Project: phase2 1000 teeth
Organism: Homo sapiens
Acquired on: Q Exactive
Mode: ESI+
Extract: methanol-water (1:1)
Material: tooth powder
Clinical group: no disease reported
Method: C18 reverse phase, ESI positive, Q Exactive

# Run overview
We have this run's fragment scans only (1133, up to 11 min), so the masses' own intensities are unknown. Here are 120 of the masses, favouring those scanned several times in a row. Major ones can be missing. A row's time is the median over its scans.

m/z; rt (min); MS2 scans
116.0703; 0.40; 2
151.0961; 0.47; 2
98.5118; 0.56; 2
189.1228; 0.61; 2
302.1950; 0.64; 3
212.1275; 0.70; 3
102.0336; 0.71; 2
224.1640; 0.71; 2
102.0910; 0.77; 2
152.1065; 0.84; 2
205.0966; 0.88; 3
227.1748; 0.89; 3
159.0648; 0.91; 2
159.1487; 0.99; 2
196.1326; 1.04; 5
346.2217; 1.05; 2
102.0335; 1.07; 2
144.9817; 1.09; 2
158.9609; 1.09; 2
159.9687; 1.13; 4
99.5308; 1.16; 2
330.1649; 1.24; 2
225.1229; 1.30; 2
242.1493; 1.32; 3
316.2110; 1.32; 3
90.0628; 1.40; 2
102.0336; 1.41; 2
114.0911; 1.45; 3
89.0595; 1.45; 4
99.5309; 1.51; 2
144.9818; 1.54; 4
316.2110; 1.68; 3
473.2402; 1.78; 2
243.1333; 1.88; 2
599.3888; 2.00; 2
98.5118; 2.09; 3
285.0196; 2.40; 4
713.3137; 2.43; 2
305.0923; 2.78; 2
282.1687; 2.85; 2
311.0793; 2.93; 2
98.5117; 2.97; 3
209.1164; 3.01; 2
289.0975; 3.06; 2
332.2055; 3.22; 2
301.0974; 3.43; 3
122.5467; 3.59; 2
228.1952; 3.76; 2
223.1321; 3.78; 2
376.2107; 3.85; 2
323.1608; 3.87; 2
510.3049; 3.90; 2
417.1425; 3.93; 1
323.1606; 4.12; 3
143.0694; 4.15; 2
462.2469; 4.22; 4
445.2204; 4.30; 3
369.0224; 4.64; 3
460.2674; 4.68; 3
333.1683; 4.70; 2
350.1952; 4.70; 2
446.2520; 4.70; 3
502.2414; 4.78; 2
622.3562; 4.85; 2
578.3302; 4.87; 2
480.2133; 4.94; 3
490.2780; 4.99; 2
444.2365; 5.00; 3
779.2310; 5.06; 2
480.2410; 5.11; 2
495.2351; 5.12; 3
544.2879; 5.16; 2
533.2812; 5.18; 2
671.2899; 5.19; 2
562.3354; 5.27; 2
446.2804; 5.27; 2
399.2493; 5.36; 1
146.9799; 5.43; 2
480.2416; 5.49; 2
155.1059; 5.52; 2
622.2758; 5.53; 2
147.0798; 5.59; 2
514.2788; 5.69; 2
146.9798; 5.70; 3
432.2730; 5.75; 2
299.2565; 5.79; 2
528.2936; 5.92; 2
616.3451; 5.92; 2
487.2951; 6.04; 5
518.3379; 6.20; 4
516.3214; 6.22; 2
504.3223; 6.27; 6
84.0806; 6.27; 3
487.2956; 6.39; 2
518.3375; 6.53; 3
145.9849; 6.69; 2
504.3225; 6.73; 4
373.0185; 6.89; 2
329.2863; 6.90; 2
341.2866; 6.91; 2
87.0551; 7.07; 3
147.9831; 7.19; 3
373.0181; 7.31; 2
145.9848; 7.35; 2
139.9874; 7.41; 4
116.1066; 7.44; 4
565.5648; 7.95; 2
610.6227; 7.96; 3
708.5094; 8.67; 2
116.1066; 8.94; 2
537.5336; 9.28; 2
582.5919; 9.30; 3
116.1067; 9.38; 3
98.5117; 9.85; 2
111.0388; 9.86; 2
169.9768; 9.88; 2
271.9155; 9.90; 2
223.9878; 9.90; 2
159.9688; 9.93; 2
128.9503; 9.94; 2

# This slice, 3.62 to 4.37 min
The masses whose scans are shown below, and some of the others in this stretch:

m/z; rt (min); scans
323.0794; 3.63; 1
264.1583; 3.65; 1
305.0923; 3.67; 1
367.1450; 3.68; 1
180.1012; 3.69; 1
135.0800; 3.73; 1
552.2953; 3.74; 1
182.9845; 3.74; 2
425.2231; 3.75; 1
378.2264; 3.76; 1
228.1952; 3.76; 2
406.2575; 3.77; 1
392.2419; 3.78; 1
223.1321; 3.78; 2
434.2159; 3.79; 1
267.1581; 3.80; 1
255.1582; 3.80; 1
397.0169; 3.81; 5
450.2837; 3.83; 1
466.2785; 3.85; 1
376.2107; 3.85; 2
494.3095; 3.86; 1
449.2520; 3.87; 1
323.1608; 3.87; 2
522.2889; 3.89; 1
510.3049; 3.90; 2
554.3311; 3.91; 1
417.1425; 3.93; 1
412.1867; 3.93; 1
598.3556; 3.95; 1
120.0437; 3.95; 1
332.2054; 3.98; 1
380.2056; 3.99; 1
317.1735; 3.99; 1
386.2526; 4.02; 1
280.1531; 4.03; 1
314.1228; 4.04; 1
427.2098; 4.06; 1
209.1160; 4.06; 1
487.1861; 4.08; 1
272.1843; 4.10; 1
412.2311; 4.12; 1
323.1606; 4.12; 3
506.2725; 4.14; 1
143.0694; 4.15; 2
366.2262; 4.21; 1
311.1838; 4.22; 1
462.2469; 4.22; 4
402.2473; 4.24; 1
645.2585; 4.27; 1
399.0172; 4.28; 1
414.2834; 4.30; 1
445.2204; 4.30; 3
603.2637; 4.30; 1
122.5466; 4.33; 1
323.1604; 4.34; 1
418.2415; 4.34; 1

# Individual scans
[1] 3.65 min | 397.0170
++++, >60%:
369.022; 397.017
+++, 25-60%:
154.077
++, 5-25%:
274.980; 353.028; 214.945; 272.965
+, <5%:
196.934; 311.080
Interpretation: Ranked ion formulas (unconfirmed): C19H14BrN2O3+, score 0.18. Mass differences fit CO to 369.022, CO2 to 353.028.

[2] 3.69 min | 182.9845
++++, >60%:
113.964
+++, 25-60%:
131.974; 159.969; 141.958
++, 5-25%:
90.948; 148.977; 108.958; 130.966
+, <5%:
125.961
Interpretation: Likely inorganic or metal-containing ion.

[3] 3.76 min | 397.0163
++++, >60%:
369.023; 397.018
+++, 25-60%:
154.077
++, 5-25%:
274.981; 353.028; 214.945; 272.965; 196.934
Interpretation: Ranked ion formulas (unconfirmed): C17H15Cl2N2O3S+, score 0.08. Mass differences fit CO to 369.023, CO2 to 353.028.

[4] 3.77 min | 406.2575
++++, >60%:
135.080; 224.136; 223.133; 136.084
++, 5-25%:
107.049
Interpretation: C23H36NO5+; most likely C23H32O5 as [M+NH4]+. No structure assigned. Class: Benzene and substituted derivatives.
Ranked candidates for C23H32O5 [M+NH4]+: CCC(O)COc1ccc(C(C)(C)c2ccc(OCC(O)COC)cc2)cc1, p=10%; COCC(O)COc1ccc(C(C)(C)c2ccc(OCC(C)CO)cc2)cc1, p=6%; other, p=84%
Peaks: m/z 223.133 C13H19O3+; m/z 135.080 C9H11O+; m/z 107.049 C7H7O+

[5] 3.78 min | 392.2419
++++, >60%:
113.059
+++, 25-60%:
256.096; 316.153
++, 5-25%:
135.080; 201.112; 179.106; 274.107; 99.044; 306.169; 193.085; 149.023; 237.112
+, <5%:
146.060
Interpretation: Best ion formula, uncertain: C22H34NO5+.
Peaks: m/z 306.169 C17H24NO4+ (C5H10O lost); m/z 237.112 C13H17O4+; m/z 201.112 C10H17O4+; m/z 193.085 C11H13O3+; m/z 179.106 C11H15O2+; m/z 149.023 C8H5O3+; m/z 146.060 C9H8NO+; m/z 135.080 C9H11O+; m/z 113.059 C6H9O2+; m/z 99.044 C5H7O2+

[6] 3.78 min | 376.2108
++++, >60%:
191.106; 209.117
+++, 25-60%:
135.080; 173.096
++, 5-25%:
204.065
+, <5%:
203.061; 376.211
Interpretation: The ion is C21H30NO5+. Class: Benzene and substituted derivatives.
Peaks: m/z 376.211 C21H30NO5+ precursor; m/z 209.117 C12H17O3+; m/z 204.065 C11H10NO3+; m/z 191.106 C12H15O2+; m/z 173.096 C12H13O+; m/z 135.080 C9H11O+

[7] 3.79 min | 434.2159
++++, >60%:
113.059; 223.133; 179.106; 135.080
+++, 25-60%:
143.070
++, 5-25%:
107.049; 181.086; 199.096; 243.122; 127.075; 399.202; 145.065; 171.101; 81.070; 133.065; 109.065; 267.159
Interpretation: The ion is C23H32NO7+.
Peaks: m/z 267.159 C15H23O4+; m/z 243.122 C12H19O5+; m/z 223.133 C13H19O3+; m/z 199.096 C10H15O4+; m/z 181.086 C10H13O3+; m/z 179.106 C11H15O2+; m/z 171.101 C9H15O3+; m/z 145.065 C10H9O+; m/z 143.070 C7H11O3+; m/z 135.080 C9H11O+; m/z 133.065 C9H9O+; m/z 127.075 C7H11O2+; m/z 113.059 C6H9O2+; m/z 109.065 C7H9O+; m/z 107.049 C7H7O+; m/z 81.070 C6H9+

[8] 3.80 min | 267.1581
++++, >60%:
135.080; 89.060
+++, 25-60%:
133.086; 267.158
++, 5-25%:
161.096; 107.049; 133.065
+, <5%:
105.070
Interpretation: The ion is C15H23O4+.
Peaks: m/z 267.158 C15H23O4+ precursor; m/z 161.096 C11H13O+; m/z 135.080 C9H11O+; m/z 133.065 C9H9O+; m/z 107.049 C7H7O+; m/z 105.070 C8H9+

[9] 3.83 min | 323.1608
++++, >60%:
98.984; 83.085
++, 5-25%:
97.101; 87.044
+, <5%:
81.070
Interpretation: C14H28O6P+; most likely C14H27O6P as [M+H]+. No structure assigned.
Ranked candidates for C14H27O6P [M+H]+: 10-Methacryloyloxydecyl dihydrogen phosphate, C=C(C)C(=O)OCCCCCCCCCCOP(=O)(O)O, p=46%; 10-phosphonooxydecyl but-2-enoate, CC=CC(=O)OCCCCCCCCCCOP(=O)(O)O, p=10%; 2-phosphonooxydecyl 2-methylprop-2-enoate, C=C(C)C(=O)OCC(CCCCCCCC)OP(=O)(O)O, p=3%; other, p=41%
Peaks: m/z 98.984 H4O4P+; m/z 97.101 C7H13+; m/z 87.044 C4H7O2+; m/z 83.085 C6H11+; m/z 81.070 C6H9+

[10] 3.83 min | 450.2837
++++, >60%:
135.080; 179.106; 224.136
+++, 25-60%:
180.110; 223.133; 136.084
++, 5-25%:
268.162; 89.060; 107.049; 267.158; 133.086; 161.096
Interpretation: C25H40NO6+; most likely C25H36O6 as [M+NH4]+. No structure assigned.
Peaks: m/z 267.158 C15H23O4+; m/z 223.133 C13H19O3+; m/z 179.106 C11H15O2+; m/z 161.096 C11H13O+; m/z 135.080 C9H11O+; m/z 107.049 C7H7O+

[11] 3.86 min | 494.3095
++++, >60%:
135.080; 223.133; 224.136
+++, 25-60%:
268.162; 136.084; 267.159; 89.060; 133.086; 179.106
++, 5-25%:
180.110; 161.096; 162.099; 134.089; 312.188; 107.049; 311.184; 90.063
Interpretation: C27H44NO7+; most likely C27H40O7 as [M+NH4]+. No structure assigned.
Peaks: m/z 311.184 C17H27O5+; m/z 267.159 C15H23O4+; m/z 223.133 C13H19O3+; m/z 179.106 C11H15O2+; m/z 161.096 C11H13O+; m/z 135.080 C9H11O+; m/z 107.049 C7H7O+

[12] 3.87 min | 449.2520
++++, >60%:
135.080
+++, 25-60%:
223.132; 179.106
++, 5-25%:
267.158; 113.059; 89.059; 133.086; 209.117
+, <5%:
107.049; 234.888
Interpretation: C25H37O7+; most likely C25H36O7 as [M+H]+. No structure assigned.
Ranked candidates for C25H36O7 [M+H]+: CC(C)(c1ccc(OCCOCCO)cc1)c1ccc(OCCOCCOCCO)cc1 (in silico), p=14%; CC(C)(c1ccc(OCCOCCO)cc1)c1ccc(OCCOCCO)c(CCO)c1, p=7%; CC(C)(c1ccc(OCCO)cc1)c1ccc(OCCOCCOCCOCCO)cc1 (in silico), p=5%; other, p=74%
Peaks: m/z 267.158 C15H23O4+; m/z 223.132 C13H19O3+; m/z 209.117 C12H17O3+; m/z 179.106 C11H15O2+; m/z 135.080 C9H11O+; m/z 113.059 C6H9O2+; m/z 107.049 C7H7O+

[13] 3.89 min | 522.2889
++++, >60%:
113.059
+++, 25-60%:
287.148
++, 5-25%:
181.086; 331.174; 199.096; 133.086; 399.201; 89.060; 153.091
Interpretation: C24H44NO11+; most likely C24H40O11 as [M+NH4]+. No structure assigned.
Peaks: m/z 331.174 C16H27O7+; m/z 287.148 C14H23O6+; m/z 199.096 C10H15O4+; m/z 181.086 C10H13O3+; m/z 153.091 C9H13O2+; m/z 133.086 C6H13O3+; m/z 113.059 C6H9O2+; m/z 89.060 C4H9O2+

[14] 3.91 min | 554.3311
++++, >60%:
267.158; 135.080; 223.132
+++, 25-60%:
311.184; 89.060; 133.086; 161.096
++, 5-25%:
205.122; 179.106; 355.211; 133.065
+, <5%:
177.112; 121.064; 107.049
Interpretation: C29H48NO9+; most likely C29H44O9 as [M+NH4]+. No structure assigned.
Ranked candidates for C29H44O9 [M+NH4]+: CC(C)(c1ccc(OCCOCCOCCO)cc1)c1ccc(OCCOCCOCCOCCO)cc1 (in silico), p=16%; CC(C)(c1ccc(OCCOCCOCCO)cc1)c1ccc(OCCOCCOCCO)c(CCO)c1, p=6%; other, p=78%
Peaks: m/z 355.211 C19H31O6+; m/z 311.184 C17H27O5+; m/z 267.158 C15H23O4+; m/z 223.132 C13H19O3+; m/z 205.122 C13H17O2+; m/z 179.106 C11H15O2+; m/z 177.112 C8H17O4+; m/z 161.096 C11H13O+; m/z 135.080 C9H11O+; m/z 133.086 C6H13O3+; m/z 133.065 C9H9O+; m/z 121.064 C8H9O+; m/z 107.049 C7H7O+; m/z 89.060 C4H9O2+

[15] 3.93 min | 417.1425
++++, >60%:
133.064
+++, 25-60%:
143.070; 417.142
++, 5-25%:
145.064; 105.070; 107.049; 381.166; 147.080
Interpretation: [M+Na]+ of C21H27ClO5, probably CC(C)(c1ccc(OCC(O)CO)cc1)c1ccc(OCC(O)CCl)cc1. Class: Benzene and substituted derivatives. This ion alone may not settle the call.
Peaks: m/z 417.142 C21H27ClNaO5+ precursor; m/z 381.166 C21H26NaO5+ (HCl lost); m/z 147.080 C10H11O+; m/z 145.064 C10H9O+; m/z 143.070 C7H11O3+; m/z 133.064 C9H9O+; m/z 107.049 C7H7O+; m/z 105.070 C8H9+

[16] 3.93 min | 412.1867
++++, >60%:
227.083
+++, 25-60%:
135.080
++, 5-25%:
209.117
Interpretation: Elutes with scan 15, and the two masses fit one molecule, C21H27ClO5, as [M+Na]+ there and [M+NH4]+ here. [M+NH4]+ of C21H27ClO5, probably CC(C)(c1ccc(OCC(O)CO)cc1)c1ccc(OCC(O)CCl)cc1. Class: Benzene and substituted derivatives.
Ranked candidates for C21H27ClO5 [M+NH4]+: CC(C)(c1ccc(OCC(O)CO)cc1)c1ccc(OCC(O)CCl)cc1, p=80%; other, p=20%
Peaks: m/z 227.083 C12H16ClO2+ (*C(C)(C)c1ccc(OCC(O)CCl)cc1); m/z 209.117 C12H17O3+ (*C(C)(C)c1ccc(OCC(O)CO)cc1); m/z 135.080 C9H11O+

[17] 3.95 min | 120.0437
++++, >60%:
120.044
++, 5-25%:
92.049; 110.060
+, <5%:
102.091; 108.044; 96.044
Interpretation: C7H6NO+; most likely C7H5NO as [M+H]+. No structure assigned.
Ranked candidates for C7H5NO [M+H]+: Anthranil, c1ccc2nocc2c1, p=20%; 2-Hydroxybenzonitrile, N#Cc1ccccc1O, p=4%; other, p=76%
Peaks: m/z 120.044 C7H6NO+ precursor; m/z 92.049 C6H6N+ (CO lost)

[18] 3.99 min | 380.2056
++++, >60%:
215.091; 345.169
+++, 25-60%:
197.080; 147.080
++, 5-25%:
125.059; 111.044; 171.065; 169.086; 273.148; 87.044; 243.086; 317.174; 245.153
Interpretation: C20H30NO6+; most likely C20H26O6 as [M+NH4]+. No structure assigned.
Peaks: m/z 345.169 C20H25O5+ (H2O + NH3 lost); m/z 317.174 C19H25O4+ (CH5NO2 lost); m/z 273.148 C17H21O3+; m/z 245.153 C16H21O2+; m/z 243.086 C11H15O6+; m/z 215.091 C10H15O5+; m/z 197.080 C10H13O4+; m/z 171.065 C8H11O4+; m/z 169.086 C9H13O3+; m/z 147.080 C10H11O+; m/z 125.059 C7H9O2+; m/z 111.044 C6H7O2+; m/z 87.044 C4H7O2+

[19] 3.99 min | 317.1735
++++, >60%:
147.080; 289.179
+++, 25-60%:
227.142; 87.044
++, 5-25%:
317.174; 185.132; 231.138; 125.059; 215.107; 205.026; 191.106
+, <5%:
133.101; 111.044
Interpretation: The ion is C19H25O4+.
Peaks: m/z 317.174 C19H25O4+ precursor; m/z 289.179 C18H25O3+ (CO lost); m/z 231.138 C15H19O2+ (C4H6O2 lost); m/z 227.142 C16H19O+ (C3H6O3 lost); m/z 215.107 C14H15O2+; m/z 191.106 C12H15O2+; m/z 185.132 C14H17+; m/z 147.080 C10H11O+; m/z 133.101 C10H13+; m/z 125.059 C7H9O2+; m/z 111.044 C6H7O2+; m/z 87.044 C4H7O2+

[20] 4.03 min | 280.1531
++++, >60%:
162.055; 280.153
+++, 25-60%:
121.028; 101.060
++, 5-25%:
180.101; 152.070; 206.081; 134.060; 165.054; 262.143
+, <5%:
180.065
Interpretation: Best ion formula, uncertain: C15H22NO4+.
Peaks: m/z 280.153 C15H22NO4+ precursor; m/z 262.143 C15H20NO3+ (H2O lost); m/z 206.081 C11H12NO3+ (C4H10O lost); m/z 180.101 C10H14NO2+; m/z 180.065 C9H10NO3+; m/z 165.054 C9H9O3+; m/z 162.055 C9H8NO2+; m/z 152.070 C8H10NO2+; m/z 134.060 C8H8NO+; m/z 121.028 C7H5O2+; m/z 101.060 C5H9O2+

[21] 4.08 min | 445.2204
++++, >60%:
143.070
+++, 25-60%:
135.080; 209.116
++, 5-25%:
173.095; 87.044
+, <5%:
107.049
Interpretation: C25H33O7+; most likely C25H32O7 as [M+H]+. No structure assigned. Class: Benzene and substituted derivatives.
Ranked candidates for C25H32O7 [M+H]+: C=C(C)C(=O)OCC(O)COc1ccc(C(C)(C)c2ccc(OCC(O)CO)cc2)cc1 (in silico), p=19%; CC=CC(=O)OCC(O)COc1ccc(C(C)(C)c2ccc(OCC(O)CO)cc2)cc1 (in silico), p=3%; other, p=78%
Peaks: m/z 209.116 C12H17O3+; m/z 173.095 C12H13O+; m/z 143.070 C7H11O3+; m/z 135.080 C9H11O+; m/z 107.049 C7H7O+; m/z 87.044 C4H7O2+

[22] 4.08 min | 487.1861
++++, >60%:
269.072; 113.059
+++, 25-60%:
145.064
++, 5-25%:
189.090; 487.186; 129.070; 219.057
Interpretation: Ranked ion formulas (unconfirmed): C26H32O7P+, score 0.43. Small ions: 129.070 C10H9+, 113.059 C6H9O2+.

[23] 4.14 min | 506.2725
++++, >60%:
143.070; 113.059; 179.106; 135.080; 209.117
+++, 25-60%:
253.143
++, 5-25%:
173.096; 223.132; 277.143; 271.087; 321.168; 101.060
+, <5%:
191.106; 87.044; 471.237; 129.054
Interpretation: C27H40NO8+; most likely C27H36O8 as [M+NH4]+. No structure assigned. Class: Benzene and substituted derivatives.
Peaks: m/z 471.237 C27H35O7+ (H2O + NH3 lost); m/z 321.168 C18H25O5+; m/z 277.143 C16H21O4+; m/z 253.143 C14H21O4+; m/z 223.132 C13H19O3+; m/z 209.117 C12H17O3+; m/z 191.106 C12H15O2+; m/z 179.106 C11H15O2+; m/z 173.096 C12H13O+; m/z 143.070 C7H11O3+; m/z 135.080 C9H11O+; m/z 129.054 C6H9O3+; m/z 113.059 C6H9O2+; m/z 101.060 C5H9O2+; m/z 87.044 C4H7O2+

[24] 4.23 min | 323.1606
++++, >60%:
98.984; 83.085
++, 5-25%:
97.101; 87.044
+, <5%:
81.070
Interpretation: C14H28O6P+; most likely C14H27O6P as [M+H]+. No structure assigned.
Ranked candidates for C14H27O6P [M+H]+: 10-Methacryloyloxydecyl dihydrogen phosphate, C=C(C)C(=O)OCCCCCCCCCCOP(=O)(O)O, p=46%; 10-phosphonooxydecyl but-2-enoate, CC=CC(=O)OCCCCCCCCCCOP(=O)(O)O, p=10%; 2-phosphonooxydecyl 2-methylprop-2-enoate, C=C(C)C(=O)OCC(CCCCCCCC)OP(=O)(O)O, p=3%; other, p=41%
Peaks: m/z 98.984 H4O4P+; m/z 97.101 C7H13+; m/z 87.044 C4H7O2+; m/z 83.085 C6H11+; m/z 81.070 C6H9+

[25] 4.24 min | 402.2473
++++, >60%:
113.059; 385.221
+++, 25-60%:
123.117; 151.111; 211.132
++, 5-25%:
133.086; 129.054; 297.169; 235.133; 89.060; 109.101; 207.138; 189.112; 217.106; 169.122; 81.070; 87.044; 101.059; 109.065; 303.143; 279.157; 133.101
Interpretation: C20H36NO7+; most likely C20H32O7 as [M+NH4]+. No structure assigned.
Peaks: m/z 385.221 C20H33O7+ (NH3 lost); m/z 303.143 C14H23O7+ (C6H13N lost); m/z 297.169 C16H25O5+; m/z 217.106 C10H17O5+; m/z 211.132 C12H19O3+; m/z 207.138 C13H19O2+; m/z 189.112 C9H17O4+; m/z 169.122 C10H17O2+; m/z 151.111 C10H15O+; m/z 133.101 C10H13+; m/z 133.086 C6H13O3+; m/z 129.054 C6H9O3+; m/z 123.117 C9H15+; m/z 113.059 C6H9O2+; m/z 109.101 C8H13+; m/z 109.065 C7H9O+; m/z 101.059 C5H9O2+; m/z 89.060 C4H9O2+; m/z 87.044 C4H7O2+; m/z 81.070 C6H9+

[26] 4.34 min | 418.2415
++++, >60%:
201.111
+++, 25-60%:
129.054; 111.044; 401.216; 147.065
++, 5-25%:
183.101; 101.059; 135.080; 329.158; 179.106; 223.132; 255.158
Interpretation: The ion is C20H36NO8+.
Peaks: m/z 401.216 C20H33O8+ (NH3 lost); m/z 329.158 C16H25O7+ (C4H11NO lost); m/z 255.158 C14H23O4+; m/z 223.132 C13H19O3+; m/z 201.111 C10H17O4+; m/z 183.101 C10H15O3+; m/z 179.106 C11H15O2+; m/z 147.065 C6H11O4+; m/z 135.080 C9H11O+; m/z 129.054 C6H9O3+; m/z 111.044 C6H7O2+; m/z 101.059 C5H9O2+

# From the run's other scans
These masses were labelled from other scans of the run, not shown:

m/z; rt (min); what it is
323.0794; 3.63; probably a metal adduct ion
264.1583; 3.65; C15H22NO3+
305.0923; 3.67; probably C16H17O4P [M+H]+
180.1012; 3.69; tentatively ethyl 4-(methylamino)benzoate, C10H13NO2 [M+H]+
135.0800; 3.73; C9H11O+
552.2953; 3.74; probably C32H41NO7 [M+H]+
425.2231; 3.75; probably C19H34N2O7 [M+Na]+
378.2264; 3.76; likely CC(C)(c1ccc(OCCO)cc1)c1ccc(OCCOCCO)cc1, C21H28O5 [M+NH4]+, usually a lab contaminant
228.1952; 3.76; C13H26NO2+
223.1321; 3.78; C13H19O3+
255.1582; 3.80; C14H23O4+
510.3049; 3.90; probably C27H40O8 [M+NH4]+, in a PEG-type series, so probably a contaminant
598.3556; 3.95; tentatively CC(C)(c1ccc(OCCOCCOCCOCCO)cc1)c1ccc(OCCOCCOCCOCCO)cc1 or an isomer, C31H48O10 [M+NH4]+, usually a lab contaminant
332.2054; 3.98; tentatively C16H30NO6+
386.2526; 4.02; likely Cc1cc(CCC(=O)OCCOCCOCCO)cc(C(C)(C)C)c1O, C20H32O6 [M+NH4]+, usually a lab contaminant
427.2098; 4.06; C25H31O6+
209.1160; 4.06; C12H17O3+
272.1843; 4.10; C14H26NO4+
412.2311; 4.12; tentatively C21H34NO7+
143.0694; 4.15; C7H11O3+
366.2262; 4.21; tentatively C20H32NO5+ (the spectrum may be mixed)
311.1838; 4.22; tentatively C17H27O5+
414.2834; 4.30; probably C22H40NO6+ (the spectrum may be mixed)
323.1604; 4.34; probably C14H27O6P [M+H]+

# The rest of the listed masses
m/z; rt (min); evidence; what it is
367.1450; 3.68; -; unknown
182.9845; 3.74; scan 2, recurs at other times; probably an inorganic or metal-containing ion (perhaps background, or a peak's tail)
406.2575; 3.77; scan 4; probably C23H32O5 [M+NH4]+
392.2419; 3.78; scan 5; tentatively C22H34NO5+
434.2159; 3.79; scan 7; C23H32NO7+
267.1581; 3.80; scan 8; C15H23O4+
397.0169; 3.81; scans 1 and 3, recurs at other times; unknown (perhaps background, or a peak's tail)
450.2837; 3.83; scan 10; probably C25H36O6 [M+NH4]+
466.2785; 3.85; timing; probably [M+NH4]+ of the molecule that gives 449.2520 (C25H36O7)
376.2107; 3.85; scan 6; C21H30NO5+
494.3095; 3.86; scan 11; probably C27H40O7 [M+NH4]+
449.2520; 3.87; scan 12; probably C25H36O7 [M+H]+
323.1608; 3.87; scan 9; probably C14H27O6P [M+H]+
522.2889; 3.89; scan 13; probably C24H40O11 [M+NH4]+
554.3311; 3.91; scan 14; probably C29H44O9 [M+NH4]+, in a PEG-type series, so probably a contaminant
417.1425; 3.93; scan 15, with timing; probably [M+Na]+ of the molecule that gives 412.1867 (likely CC(C)(c1ccc(OCC(O)CO)cc1)c1ccc(OCC(O)CCl)cc1)
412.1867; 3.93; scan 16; likely CC(C)(c1ccc(OCC(O)CO)cc1)c1ccc(OCC(O)CCl)cc1, C21H27ClO5 [M+NH4]+
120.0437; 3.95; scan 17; probably C7H5NO [M+H]+
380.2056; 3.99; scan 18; probably C20H26O6 [M+NH4]+
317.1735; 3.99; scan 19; C19H25O4+
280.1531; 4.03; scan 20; tentatively C15H22NO4+
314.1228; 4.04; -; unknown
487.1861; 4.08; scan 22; unknown
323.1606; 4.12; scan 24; probably C14H27O6P [M+H]+
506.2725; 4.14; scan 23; probably C27H36O8 [M+NH4]+
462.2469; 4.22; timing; probably [M+NH4]+ of the molecule that gives 445.2204 (C25H32O7)
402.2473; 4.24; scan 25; probably C20H32O7 [M+NH4]+
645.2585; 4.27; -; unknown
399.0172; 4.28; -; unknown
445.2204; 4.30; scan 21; probably C25H32O7 [M+H]+
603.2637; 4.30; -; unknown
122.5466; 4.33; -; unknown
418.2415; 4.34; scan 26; C20H36NO8+

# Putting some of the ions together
- At 3.87 min, 2 masses probably come from one molecule, C25H36O7: 449.2520 [M+H]+ and 466.2785 [M+NH4]+.
- At 3.93 min, 2 masses probably come from one molecule, likely CC(C)(c1ccc(OCC(O)CO)cc1)c1ccc(OCC(O)CCl)cc1 (C21H27ClO5): 412.1867 [M+NH4]+ and 417.1425 [M+Na]+.
- At 4.30 min, 2 masses probably come from one molecule, C25H32O7: 445.2204 [M+H]+ and 462.2469 [M+NH4]+.